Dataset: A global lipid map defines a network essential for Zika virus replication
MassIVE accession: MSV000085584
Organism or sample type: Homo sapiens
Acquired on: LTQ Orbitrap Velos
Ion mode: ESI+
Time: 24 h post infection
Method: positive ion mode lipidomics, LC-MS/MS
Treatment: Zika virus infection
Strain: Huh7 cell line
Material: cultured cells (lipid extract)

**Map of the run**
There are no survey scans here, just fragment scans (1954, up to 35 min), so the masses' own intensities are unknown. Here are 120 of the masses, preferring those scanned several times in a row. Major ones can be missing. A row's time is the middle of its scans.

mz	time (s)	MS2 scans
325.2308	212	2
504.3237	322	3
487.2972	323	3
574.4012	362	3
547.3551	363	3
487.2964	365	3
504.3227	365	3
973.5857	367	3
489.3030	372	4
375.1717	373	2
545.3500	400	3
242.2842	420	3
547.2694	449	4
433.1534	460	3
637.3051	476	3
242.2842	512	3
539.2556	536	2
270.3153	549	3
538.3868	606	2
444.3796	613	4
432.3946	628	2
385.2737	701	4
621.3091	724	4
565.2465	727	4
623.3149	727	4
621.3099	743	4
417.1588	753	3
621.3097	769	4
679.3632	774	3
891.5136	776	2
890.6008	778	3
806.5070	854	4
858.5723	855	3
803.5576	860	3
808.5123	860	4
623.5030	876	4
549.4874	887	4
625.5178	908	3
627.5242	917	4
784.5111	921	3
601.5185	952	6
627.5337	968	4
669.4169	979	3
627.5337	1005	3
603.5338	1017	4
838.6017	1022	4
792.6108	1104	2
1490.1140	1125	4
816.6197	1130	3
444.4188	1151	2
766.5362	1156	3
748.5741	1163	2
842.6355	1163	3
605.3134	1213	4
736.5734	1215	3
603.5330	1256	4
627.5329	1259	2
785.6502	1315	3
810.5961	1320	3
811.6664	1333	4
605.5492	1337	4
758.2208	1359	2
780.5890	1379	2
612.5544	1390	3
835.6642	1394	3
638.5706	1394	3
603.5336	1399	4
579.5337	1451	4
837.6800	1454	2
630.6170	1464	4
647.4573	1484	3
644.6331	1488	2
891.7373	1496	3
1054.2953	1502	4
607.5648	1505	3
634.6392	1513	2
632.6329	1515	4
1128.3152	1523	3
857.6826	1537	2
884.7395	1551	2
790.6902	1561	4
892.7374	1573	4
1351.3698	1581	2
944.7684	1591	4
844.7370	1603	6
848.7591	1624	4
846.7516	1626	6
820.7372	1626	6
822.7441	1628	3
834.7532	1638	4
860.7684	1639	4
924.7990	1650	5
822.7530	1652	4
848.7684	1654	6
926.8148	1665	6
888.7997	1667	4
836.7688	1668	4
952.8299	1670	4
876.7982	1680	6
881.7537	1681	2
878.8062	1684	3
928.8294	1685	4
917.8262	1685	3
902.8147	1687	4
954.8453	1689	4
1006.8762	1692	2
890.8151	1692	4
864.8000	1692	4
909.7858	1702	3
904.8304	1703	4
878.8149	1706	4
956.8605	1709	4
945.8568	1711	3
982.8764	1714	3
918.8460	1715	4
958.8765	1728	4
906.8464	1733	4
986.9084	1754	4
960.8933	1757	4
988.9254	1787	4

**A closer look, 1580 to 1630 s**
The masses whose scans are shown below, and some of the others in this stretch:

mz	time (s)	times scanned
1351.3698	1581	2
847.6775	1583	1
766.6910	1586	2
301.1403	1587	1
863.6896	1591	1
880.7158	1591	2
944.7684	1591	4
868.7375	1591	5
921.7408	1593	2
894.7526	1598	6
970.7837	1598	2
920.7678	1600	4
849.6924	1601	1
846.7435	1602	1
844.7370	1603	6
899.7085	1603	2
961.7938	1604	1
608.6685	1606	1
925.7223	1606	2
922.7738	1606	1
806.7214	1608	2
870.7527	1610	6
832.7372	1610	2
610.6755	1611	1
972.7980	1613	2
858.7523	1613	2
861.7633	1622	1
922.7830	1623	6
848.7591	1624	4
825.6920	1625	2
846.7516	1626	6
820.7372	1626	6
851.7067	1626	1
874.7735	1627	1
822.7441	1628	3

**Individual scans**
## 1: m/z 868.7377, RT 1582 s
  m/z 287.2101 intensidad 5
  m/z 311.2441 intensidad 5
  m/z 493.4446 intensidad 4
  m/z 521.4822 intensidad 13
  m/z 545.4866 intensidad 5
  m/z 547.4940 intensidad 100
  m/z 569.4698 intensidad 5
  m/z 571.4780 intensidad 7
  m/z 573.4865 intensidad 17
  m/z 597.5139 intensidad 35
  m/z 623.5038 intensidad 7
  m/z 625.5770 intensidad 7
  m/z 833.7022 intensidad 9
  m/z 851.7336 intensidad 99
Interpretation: Tentative composition C55H98NO6+. Confidence 0.77.
Annotated peaks: 851.7336 = C55H97NO5+• | 833.7022 = C55H93O5+ | 625.5770 = C39H77O5+ | 623.5038 = C41H67O4+ | 597.5139 = C39H67NO3+• | 573.4865 = C37H65O4+ | 547.4940 = C32H67O6+

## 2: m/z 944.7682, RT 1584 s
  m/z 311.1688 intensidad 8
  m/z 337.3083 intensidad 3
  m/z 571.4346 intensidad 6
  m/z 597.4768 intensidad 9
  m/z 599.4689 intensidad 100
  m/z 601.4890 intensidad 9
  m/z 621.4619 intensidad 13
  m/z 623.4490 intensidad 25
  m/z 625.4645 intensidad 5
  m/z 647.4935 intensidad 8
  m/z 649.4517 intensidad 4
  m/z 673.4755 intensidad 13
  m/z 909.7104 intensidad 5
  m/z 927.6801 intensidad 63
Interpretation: Tentative composition C61H102NO6+.

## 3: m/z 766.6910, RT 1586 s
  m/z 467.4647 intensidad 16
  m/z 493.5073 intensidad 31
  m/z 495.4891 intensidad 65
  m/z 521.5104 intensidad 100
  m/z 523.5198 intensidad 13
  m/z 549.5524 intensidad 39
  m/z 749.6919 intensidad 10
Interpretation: The ion is C47H92NO6+. This scan alone may not settle the call.

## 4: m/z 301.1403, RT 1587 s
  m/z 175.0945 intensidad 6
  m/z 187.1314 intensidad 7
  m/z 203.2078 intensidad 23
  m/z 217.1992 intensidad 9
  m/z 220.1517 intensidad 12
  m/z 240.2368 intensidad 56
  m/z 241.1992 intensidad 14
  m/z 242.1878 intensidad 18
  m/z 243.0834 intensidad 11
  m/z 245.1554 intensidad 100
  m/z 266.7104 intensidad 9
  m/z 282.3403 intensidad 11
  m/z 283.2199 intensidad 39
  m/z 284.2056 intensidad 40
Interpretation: Tentative composition C16H22NaO4+. This scan alone may not settle the call.

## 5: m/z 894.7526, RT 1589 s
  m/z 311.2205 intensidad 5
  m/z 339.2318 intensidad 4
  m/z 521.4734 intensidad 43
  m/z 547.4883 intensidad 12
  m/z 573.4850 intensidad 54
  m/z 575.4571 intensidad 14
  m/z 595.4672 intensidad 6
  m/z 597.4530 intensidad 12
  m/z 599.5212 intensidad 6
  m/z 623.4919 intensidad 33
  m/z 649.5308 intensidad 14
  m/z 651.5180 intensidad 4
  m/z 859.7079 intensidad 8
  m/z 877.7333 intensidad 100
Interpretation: Tentative composition C57H100NO6+. Confidence 0.89. Likely class: Glycerolipids.
Annotated peaks: 623.4919 = C40H65NO4+• | 599.5212 = C36H71O6+ | 597.4530 = C38H61O5+ | 575.4571 = C35H61NO5+• | 573.4850 = C37H65O4+ | 547.4883 = C39H63O+ | 521.4734 = C37H61O+ | 311.2205 = C18H31O4+

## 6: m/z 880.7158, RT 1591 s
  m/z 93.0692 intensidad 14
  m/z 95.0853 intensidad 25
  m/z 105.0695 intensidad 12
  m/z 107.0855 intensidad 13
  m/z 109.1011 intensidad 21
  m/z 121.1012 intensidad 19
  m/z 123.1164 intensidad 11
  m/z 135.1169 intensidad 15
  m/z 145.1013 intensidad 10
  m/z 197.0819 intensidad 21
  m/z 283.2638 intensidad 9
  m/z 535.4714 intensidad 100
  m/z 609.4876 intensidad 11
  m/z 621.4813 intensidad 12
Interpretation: Low-mass fragments fit 145.1013 C11H13+, 135.1169 C10H15+, 123.1164 C9H15+, 121.1012 C9H13+, 109.1011 C8H13+, 107.0855 C8H11+, 105.0695 C8H9+, 95.0853 C7H11+, 93.0692 C7H9+.

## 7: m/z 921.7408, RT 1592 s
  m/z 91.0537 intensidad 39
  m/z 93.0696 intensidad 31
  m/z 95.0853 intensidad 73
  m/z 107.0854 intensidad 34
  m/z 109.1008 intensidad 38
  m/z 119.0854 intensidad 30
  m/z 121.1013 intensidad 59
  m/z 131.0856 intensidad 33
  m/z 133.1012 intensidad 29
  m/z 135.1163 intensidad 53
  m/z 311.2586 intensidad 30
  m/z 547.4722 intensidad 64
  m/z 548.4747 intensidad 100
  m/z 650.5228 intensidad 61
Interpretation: Low-mass fragments fit 135.1163 C10H15+, 133.1012 C10H13+, 131.0856 C10H11+, 121.1013 C9H13+, 119.0854 C9H11+, 109.1008 C8H13+, 107.0854 C8H11+, 95.0853 C7H11+, 93.0696 C7H9+, 91.0537 C7H7+.

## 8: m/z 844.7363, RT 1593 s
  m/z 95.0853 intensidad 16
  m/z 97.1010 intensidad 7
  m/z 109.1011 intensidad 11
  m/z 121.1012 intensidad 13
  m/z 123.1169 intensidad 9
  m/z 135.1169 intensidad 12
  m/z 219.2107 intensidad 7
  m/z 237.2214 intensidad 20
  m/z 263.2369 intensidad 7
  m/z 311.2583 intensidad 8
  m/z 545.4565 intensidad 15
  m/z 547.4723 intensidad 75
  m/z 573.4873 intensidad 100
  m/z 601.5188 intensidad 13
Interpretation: Lipid: TG 50:4 (C53H94O6, [M+NH4]+).
Annotated peaks: 601.5188 = C39H69O4+ | 573.4873 = C37H65O4+ | 547.4723 = C35H63O4+ | 545.4565 = C35H61O4+ | 311.2583 = C19H35O3+ | 263.2369 = C18H31O+ | 237.2214 = C16H29O+ | 219.2107 = C16H27+ | 135.1169 = C10H15+ | 123.1169 = C9H15+ | 121.1012 = C9H13+ | 109.1011 = C8H13+ | 97.1010 = C7H13+ | 95.0853 = C7H11+

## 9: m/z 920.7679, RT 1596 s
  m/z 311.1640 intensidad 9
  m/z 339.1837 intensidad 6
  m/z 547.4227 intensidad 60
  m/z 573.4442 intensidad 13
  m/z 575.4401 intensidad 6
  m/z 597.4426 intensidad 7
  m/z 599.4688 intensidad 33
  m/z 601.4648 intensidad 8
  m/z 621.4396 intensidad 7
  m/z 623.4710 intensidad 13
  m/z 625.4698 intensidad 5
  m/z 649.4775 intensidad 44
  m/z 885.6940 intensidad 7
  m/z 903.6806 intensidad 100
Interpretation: Tentative composition C59H102NO6+.

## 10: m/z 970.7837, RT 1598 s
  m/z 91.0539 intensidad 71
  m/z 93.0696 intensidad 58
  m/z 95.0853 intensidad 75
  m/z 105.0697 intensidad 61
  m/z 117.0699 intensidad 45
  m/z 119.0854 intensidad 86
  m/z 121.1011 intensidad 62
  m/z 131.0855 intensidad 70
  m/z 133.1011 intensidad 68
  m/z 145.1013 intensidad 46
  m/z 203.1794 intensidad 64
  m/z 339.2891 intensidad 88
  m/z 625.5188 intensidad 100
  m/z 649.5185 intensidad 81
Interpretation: [M+NH4]+ of TG 60:11, C63H100O6 (rule-based lipid annotation).
Annotated peaks: 649.5185 = C43H69O4+ | 625.5188 = C41H69O4+ | 339.2891 = C21H39O3+ | 203.1794 = C15H23+ | 145.1013 = C11H13+ | 133.1011 = C10H13+ | 131.0855 = C10H11+ | 121.1011 = C9H13+ | 119.0854 = C9H11+ | 117.0699 = C9H9+ | 105.0697 = C8H9+ | 95.0853 = C7H11+ | 93.0696 = C7H9+ | 91.0539 = C7H7+

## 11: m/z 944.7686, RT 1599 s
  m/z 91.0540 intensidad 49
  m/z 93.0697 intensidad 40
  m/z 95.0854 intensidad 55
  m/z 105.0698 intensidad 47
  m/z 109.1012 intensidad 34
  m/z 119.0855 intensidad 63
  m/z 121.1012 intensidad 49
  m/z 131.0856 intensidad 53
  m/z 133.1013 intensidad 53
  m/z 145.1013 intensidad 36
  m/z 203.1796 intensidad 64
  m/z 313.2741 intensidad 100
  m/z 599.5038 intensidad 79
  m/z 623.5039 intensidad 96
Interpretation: triacylglycerol; TG 58:10; C61H98O6; [M+NH4]+.
Annotated peaks: 623.5039 = C41H67O4+ | 599.5038 = C39H67O4+ | 313.2741 = C19H37O3+ | 203.1796 = C15H23+ | 145.1013 = C11H13+ | 133.1013 = C10H13+ | 131.0856 = C10H11+ | 121.1012 = C9H13+ | 119.0855 = C9H11+ | 109.1012 = C8H13+ | 105.0698 = C8H9+ | 95.0854 = C7H11+ | 93.0697 = C7H9+ | 91.0540 = C7H7+

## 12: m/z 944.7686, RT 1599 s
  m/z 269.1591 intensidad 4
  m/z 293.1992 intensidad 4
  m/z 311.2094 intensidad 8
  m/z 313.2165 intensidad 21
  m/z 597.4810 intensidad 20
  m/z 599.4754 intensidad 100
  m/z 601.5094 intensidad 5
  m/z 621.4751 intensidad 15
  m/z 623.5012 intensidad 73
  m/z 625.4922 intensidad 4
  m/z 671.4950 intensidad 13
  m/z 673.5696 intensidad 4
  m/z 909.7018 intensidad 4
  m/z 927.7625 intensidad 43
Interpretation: The ion is C61H102NO6+. Confidence 0.93. Likely class: Glycerolipids.
Annotated peaks: 927.7625 = C61H101NO5+• | 623.5012 = C41H67O4+ | 621.4751 = C40H63NO4+• | 313.2165 = C21H29O2+

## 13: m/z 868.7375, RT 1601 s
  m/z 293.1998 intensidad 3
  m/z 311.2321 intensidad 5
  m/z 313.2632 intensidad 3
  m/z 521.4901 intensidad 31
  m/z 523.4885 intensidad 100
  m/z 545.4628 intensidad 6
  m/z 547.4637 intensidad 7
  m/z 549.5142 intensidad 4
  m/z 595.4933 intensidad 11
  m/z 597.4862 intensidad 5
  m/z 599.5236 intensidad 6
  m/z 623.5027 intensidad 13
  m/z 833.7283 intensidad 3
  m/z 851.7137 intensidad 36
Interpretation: Likely formula C55H94O6 ([M+NH4]+, ion C55H98NO6+). Confidence 1.00. Likely class: Glycerolipids.
Annotated peaks: 851.7137 = C55H95O6+ | 623.5027 = C41H67O4+ | 599.5236 = C36H71O6+ | 597.4862 = C39H65O4+ | 595.4933 = C36H67O6+ | 523.4885 = C37H63O+ | 521.4901 = C34H65O3+

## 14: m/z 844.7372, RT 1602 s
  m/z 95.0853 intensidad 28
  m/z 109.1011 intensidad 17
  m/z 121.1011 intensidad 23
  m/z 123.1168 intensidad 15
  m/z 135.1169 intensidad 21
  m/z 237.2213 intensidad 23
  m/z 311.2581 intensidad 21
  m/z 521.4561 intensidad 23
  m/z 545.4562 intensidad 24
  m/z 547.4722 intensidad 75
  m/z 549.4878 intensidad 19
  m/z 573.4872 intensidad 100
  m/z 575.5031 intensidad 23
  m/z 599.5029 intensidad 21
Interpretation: Level 3: TG 50:4 | C53H94O6 | [M+NH4]+.
Annotated peaks: 599.5029 = C39H67O4+ | 575.5031 = C37H67O4+ | 573.4872 = C37H65O4+ | 549.4878 = C35H65O4+ | 547.4722 = C35H63O4+ | 545.4562 = C35H61O4+ | 521.4561 = C33H61O4+ | 311.2581 = C19H35O3+ | 237.2213 = C16H29O+ | 135.1169 = C10H15+ | 123.1168 = C9H15+ | 121.1011 = C9H13+ | 109.1011 = C8H13+ | 95.0853 = C7H11+

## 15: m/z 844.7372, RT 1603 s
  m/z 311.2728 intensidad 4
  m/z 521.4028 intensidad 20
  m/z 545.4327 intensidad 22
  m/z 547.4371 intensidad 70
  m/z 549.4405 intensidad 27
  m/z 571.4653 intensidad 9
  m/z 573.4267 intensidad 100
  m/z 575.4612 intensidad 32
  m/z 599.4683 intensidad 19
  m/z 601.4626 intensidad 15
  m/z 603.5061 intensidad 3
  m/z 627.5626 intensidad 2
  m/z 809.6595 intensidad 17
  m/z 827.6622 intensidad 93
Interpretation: Tentative composition C53H98NO6+. Some main peaks are unassigned, so the spectrum may be mixed.

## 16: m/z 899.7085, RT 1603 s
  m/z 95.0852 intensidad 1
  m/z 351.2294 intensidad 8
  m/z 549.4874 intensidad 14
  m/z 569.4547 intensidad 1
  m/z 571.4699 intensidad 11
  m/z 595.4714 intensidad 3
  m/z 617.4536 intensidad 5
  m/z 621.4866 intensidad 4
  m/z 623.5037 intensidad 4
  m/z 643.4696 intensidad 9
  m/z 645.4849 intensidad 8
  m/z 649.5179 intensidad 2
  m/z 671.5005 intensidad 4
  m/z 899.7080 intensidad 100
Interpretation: Tentative composition C57H96NaO6+.
Annotated peaks: 899.7080 = precursor | 671.5005 = C43H68NaO4+ | 643.4696 = C41H64NaO4+ | 351.2294 = C22H32NaO2+ | 95.0852 = C7H11+

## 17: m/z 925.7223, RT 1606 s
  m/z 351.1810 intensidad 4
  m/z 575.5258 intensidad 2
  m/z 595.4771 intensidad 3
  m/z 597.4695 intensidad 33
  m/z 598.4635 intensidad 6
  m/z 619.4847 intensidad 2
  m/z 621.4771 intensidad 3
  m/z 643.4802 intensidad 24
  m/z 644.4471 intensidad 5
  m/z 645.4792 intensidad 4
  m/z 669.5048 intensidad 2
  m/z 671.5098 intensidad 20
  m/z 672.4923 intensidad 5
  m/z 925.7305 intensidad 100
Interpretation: Tentative composition C59H98NaO6+. This scan alone may not settle the call.

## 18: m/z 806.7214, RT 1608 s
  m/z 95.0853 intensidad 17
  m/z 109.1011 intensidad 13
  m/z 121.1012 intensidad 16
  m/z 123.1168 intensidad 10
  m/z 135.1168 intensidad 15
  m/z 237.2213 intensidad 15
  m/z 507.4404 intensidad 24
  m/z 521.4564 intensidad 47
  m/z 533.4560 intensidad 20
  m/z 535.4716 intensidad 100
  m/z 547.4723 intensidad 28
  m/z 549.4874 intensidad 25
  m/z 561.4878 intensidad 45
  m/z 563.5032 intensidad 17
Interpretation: triacylglycerol; TG 47:2; C50H92O6; [M+NH4]+.
Annotated peaks: 563.5032 = C36H67O4+ | 561.4878 = C36H65O4+ | 549.4874 = C35H65O4+ | 547.4723 = C35H63O4+ | 535.4716 = C34H63O4+ | 533.4560 = C34H61O4+ | 521.4564 = C33H61O4+ | 507.4404 = C32H59O4+ | 237.2213 = C16H29O+ | 135.1168 = C10H15+ | 123.1168 = C9H15+ | 121.1012 = C9H13+ | 109.1011 = C8H13+ | 95.0853 = C7H11+

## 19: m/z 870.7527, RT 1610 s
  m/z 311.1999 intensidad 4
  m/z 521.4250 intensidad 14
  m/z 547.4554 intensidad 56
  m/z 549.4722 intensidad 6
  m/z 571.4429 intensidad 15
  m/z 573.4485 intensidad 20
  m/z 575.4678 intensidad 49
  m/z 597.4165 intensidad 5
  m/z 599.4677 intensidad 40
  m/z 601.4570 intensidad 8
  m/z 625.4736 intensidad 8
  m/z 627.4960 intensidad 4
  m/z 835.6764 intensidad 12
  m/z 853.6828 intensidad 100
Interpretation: Tentative composition C55H100NO6+.

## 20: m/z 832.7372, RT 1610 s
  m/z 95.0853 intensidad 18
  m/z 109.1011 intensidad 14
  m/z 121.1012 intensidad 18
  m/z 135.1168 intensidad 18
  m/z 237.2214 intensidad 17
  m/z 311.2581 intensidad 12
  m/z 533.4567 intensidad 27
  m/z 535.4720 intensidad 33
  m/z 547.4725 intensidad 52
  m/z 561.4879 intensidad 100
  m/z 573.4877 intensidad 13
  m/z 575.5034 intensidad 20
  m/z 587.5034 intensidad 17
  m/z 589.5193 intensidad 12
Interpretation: [M+NH4]+ of TG 49:3, C52H94O6 (rule-based lipid annotation).
Annotated peaks: 589.5193 = C38H69O4+ | 587.5034 = C38H67O4+ | 575.5034 = C37H67O4+ | 573.4877 = C37H65O4+ | 561.4879 = C36H65O4+ | 547.4725 = C35H63O4+ | 535.4720 = C34H63O4+ | 533.4567 = C34H61O4+ | 311.2581 = C19H35O3+ | 237.2214 = C16H29O+ | 135.1168 = C10H15+ | 121.1012 = C9H13+ | 109.1011 = C8H13+ | 95.0853 = C7H11+

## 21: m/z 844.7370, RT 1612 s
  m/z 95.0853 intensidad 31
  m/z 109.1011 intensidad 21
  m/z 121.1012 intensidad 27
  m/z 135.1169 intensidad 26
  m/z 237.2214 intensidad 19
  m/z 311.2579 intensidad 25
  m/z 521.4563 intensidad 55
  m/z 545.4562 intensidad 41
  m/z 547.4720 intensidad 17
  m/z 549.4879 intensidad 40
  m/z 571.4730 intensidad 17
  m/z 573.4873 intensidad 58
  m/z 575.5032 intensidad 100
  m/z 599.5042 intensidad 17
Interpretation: [M+NH4]+ of TG 50:4, C53H94O6 (rule-based lipid annotation).
Annotated peaks: 599.5042 = C39H67O4+ | 575.5032 = C37H67O4+ | 573.4873 = C37H65O4+ | 571.4730 = C37H63O4+ | 549.4879 = C35H65O4+ | 547.4720 = C35H63O4+ | 545.4562 = C35H61O4+ | 521.4563 = C33H61O4+ | 311.2579 = C19H35O3+ | 237.2214 = C16H29O+ | 135.1169 = C10H15+ | 121.1012 = C9H13+ | 109.1011 = C8H13+ | 95.0853 = C7H11+

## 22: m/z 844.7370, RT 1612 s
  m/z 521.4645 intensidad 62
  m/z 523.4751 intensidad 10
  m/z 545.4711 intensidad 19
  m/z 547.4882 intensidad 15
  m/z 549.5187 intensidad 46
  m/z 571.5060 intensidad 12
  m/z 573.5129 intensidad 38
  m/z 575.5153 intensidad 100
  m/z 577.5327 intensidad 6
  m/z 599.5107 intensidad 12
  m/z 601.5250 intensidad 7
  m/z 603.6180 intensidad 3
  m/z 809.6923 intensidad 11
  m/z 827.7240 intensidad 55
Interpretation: Tentative composition C53H98NO6+.

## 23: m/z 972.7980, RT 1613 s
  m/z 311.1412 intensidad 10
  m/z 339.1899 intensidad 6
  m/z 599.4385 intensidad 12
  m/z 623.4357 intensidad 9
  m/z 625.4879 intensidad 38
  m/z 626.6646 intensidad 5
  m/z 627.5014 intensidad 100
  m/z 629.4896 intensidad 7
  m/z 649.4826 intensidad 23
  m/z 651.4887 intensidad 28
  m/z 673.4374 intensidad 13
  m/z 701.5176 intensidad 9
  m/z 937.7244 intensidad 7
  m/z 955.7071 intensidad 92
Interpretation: Tentative composition C63H106NO6+. Confidence 0.78.
Annotated peaks: 651.4887 = C41H65NO5+• | 649.4826 = C42H65O5+ | 629.4896 = C43H65O3+ | 627.5014 = C43H65NO2+• | 625.4879 = C43H63NO2+• | 311.1412 = C23H19O+

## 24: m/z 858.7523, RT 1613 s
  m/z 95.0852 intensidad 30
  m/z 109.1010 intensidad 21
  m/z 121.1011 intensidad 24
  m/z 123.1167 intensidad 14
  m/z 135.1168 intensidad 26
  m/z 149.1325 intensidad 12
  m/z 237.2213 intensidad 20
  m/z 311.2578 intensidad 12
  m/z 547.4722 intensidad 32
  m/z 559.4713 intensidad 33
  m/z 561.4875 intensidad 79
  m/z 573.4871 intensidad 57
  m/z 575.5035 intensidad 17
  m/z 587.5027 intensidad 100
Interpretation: Level 3: TG 51:4 | C54H96O6 | [M+NH4]+.
Annotated peaks: 587.5027 = C38H67O4+ | 575.5035 = C37H67O4+ | 573.4871 = C37H65O4+ | 561.4875 = C36H65O4+ | 559.4713 = C36H63O4+ | 547.4722 = C35H63O4+ | 311.2578 = C19H35O3+ | 237.2213 = C16H29O+ | 149.1325 = C11H17+ | 135.1168 = C10H15+ | 123.1167 = C9H15+ | 121.1011 = C9H13+ | 109.1010 = C8H13+ | 95.0852 = C7H11+

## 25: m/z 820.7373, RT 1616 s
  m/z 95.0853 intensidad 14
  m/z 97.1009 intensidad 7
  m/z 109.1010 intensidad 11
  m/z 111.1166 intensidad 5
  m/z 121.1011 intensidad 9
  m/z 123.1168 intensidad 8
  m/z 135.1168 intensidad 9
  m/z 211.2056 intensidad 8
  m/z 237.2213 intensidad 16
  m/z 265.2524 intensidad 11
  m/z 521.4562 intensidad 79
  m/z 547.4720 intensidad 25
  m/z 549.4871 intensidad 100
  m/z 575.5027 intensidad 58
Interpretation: Level 3: TG 48:2 | C51H94O6 | [M+NH4]+.
Annotated peaks: 575.5027 = C37H67O4+ | 549.4871 = C35H65O4+ | 547.4720 = C35H63O4+ | 521.4562 = C33H61O4+ | 265.2524 = C18H33O+ | 237.2213 = C16H29O+ | 211.2056 = C14H27O+ | 135.1168 = C10H15+ | 123.1168 = C9H15+ | 121.1011 = C9H13+ | 111.1166 = C8H15+ | 109.1010 = C8H13+ | 97.1009 = C7H13+ | 95.0853 = C7H11+

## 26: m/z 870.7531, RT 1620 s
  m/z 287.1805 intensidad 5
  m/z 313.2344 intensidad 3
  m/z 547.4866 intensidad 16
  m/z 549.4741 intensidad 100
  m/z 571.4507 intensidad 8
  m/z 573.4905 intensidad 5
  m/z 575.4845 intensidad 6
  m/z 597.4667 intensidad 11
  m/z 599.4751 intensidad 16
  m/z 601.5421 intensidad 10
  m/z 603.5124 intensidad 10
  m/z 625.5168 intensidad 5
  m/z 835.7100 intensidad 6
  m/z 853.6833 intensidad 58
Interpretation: Tentative composition C55H100NO6+. This scan alone may not settle the call. Some main peaks are unassigned, so the spectrum may be mixed.

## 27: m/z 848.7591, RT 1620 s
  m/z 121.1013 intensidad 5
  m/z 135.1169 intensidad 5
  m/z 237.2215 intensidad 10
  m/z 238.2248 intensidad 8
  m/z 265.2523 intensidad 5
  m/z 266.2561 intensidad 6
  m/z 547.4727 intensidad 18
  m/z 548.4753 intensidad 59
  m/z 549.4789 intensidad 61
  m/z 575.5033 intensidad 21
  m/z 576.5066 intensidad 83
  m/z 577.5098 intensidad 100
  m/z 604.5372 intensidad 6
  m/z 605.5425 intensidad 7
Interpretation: Tentative composition C53H100NO6+. The selected precursor is its M+2 isotope peak.

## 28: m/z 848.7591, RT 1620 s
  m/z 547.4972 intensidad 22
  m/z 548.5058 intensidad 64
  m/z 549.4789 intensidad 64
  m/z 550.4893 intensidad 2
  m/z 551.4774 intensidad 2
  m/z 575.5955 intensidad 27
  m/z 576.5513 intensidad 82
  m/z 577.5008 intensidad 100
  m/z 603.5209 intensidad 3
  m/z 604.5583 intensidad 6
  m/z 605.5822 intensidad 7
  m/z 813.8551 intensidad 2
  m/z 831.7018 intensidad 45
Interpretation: Tentative composition C53H100NO6+. The selected precursor is its M+2 isotope peak.

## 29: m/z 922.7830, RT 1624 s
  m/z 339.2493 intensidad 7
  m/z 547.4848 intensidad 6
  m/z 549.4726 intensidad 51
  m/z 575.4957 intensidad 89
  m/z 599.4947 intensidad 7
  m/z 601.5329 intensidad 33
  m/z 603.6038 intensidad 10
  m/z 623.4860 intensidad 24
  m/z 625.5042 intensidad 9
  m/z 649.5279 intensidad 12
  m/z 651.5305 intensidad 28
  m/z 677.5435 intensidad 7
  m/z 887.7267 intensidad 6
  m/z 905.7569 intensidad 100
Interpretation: The ion is C59H104NO6+. Confidence 0.99. Likely class: Glycerolipids.
Annotated peaks: 905.7569 = C59H101O6+ | 649.5279 = C39H71NO6+• | 601.5329 = C43H69O+ | 549.4726 = C34H63NO4+• | 547.4848 = C39H63O+

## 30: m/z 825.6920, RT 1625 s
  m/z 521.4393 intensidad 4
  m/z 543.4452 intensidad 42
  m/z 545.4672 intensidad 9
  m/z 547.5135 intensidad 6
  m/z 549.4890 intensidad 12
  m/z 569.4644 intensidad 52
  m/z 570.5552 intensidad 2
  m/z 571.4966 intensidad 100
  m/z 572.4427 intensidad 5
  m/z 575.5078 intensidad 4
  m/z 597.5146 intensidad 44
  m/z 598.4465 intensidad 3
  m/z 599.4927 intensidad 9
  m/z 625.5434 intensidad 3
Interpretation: Appears at about the same time as scan 25, and the two masses fit one molecule, C51H94O6, as [M+NH4]+ there and [M+Na]+ here. That would make the ion C51H94NaO6+.

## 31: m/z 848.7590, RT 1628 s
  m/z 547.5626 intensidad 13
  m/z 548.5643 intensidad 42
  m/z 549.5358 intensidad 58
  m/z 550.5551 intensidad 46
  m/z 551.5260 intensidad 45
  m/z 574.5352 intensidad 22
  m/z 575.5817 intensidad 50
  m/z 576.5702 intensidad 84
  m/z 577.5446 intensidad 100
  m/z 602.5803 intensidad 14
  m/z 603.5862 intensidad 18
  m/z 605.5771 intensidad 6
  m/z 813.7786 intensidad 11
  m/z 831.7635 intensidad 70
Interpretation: The ion is C53H100NO6+. The selected precursor is its M+2 isotope peak.

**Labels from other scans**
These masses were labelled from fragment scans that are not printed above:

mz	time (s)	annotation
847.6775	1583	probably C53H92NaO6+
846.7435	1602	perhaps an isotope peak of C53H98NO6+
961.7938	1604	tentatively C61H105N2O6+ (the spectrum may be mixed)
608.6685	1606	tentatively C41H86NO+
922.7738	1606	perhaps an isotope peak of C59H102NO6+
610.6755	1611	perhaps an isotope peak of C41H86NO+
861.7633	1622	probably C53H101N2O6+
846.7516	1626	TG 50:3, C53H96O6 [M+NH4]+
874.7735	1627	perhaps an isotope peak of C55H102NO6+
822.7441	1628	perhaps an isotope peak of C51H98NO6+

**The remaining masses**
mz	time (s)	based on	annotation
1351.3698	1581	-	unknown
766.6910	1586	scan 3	probably C47H92NO6+
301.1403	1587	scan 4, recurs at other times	tentatively C16H22NaO4+ (perhaps background, or a peak's tail)
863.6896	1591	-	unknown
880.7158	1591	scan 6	unknown
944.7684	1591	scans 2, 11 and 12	TG 58:10, C61H98O6 [M+NH4]+
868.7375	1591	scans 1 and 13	probably C55H94O6 [M+NH4]+
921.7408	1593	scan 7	unknown
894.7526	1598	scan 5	tentatively C57H100NO6+
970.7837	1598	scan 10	TG 60:11, C63H100O6 [M+NH4]+
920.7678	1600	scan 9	tentatively C59H102NO6+
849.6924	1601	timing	probably [M+Na]+ of the molecule that gives 844.7370 (TG 50:4)
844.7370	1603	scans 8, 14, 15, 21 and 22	TG 50:4, C53H94O6 [M+NH4]+
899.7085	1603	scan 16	tentatively C57H96NaO6+
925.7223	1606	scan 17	tentatively C59H98NaO6+
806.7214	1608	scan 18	TG 47:2, C50H92O6 [M+NH4]+
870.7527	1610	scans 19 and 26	tentatively C55H100NO6+
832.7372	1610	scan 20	TG 49:3, C52H94O6 [M+NH4]+
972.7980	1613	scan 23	tentatively C63H106NO6+
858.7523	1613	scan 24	TG 51:4, C54H96O6 [M+NH4]+
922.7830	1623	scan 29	C59H104NO6+
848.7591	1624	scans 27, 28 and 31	perhaps an isotope peak of C53H100NO6+
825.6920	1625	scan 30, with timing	probably [M+Na]+ of the molecule that gives 820.7372 (TG 48:2)
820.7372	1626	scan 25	TG 48:2, C51H94O6 [M+NH4]+
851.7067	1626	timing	probably [M+Na]+ of the molecule that gives 846.7516 (TG 50:3)

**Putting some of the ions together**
- At 1603 s, 2 masses probably come from one molecule, TG 50:4 (C53H94O6): 844.7370 [M+NH4]+ and 849.6924 [M+Na]+.
- At 1626 s, 2 masses probably come from one molecule, TG 50:3 (C53H96O6): 846.7516 [M+NH4]+ and 851.7067 [M+Na]+.
- At 1626 s, 2 masses probably come from one molecule, TG 48:2 (C51H94O6): 820.7372 [M+NH4]+ and 825.6920 [M+Na]+.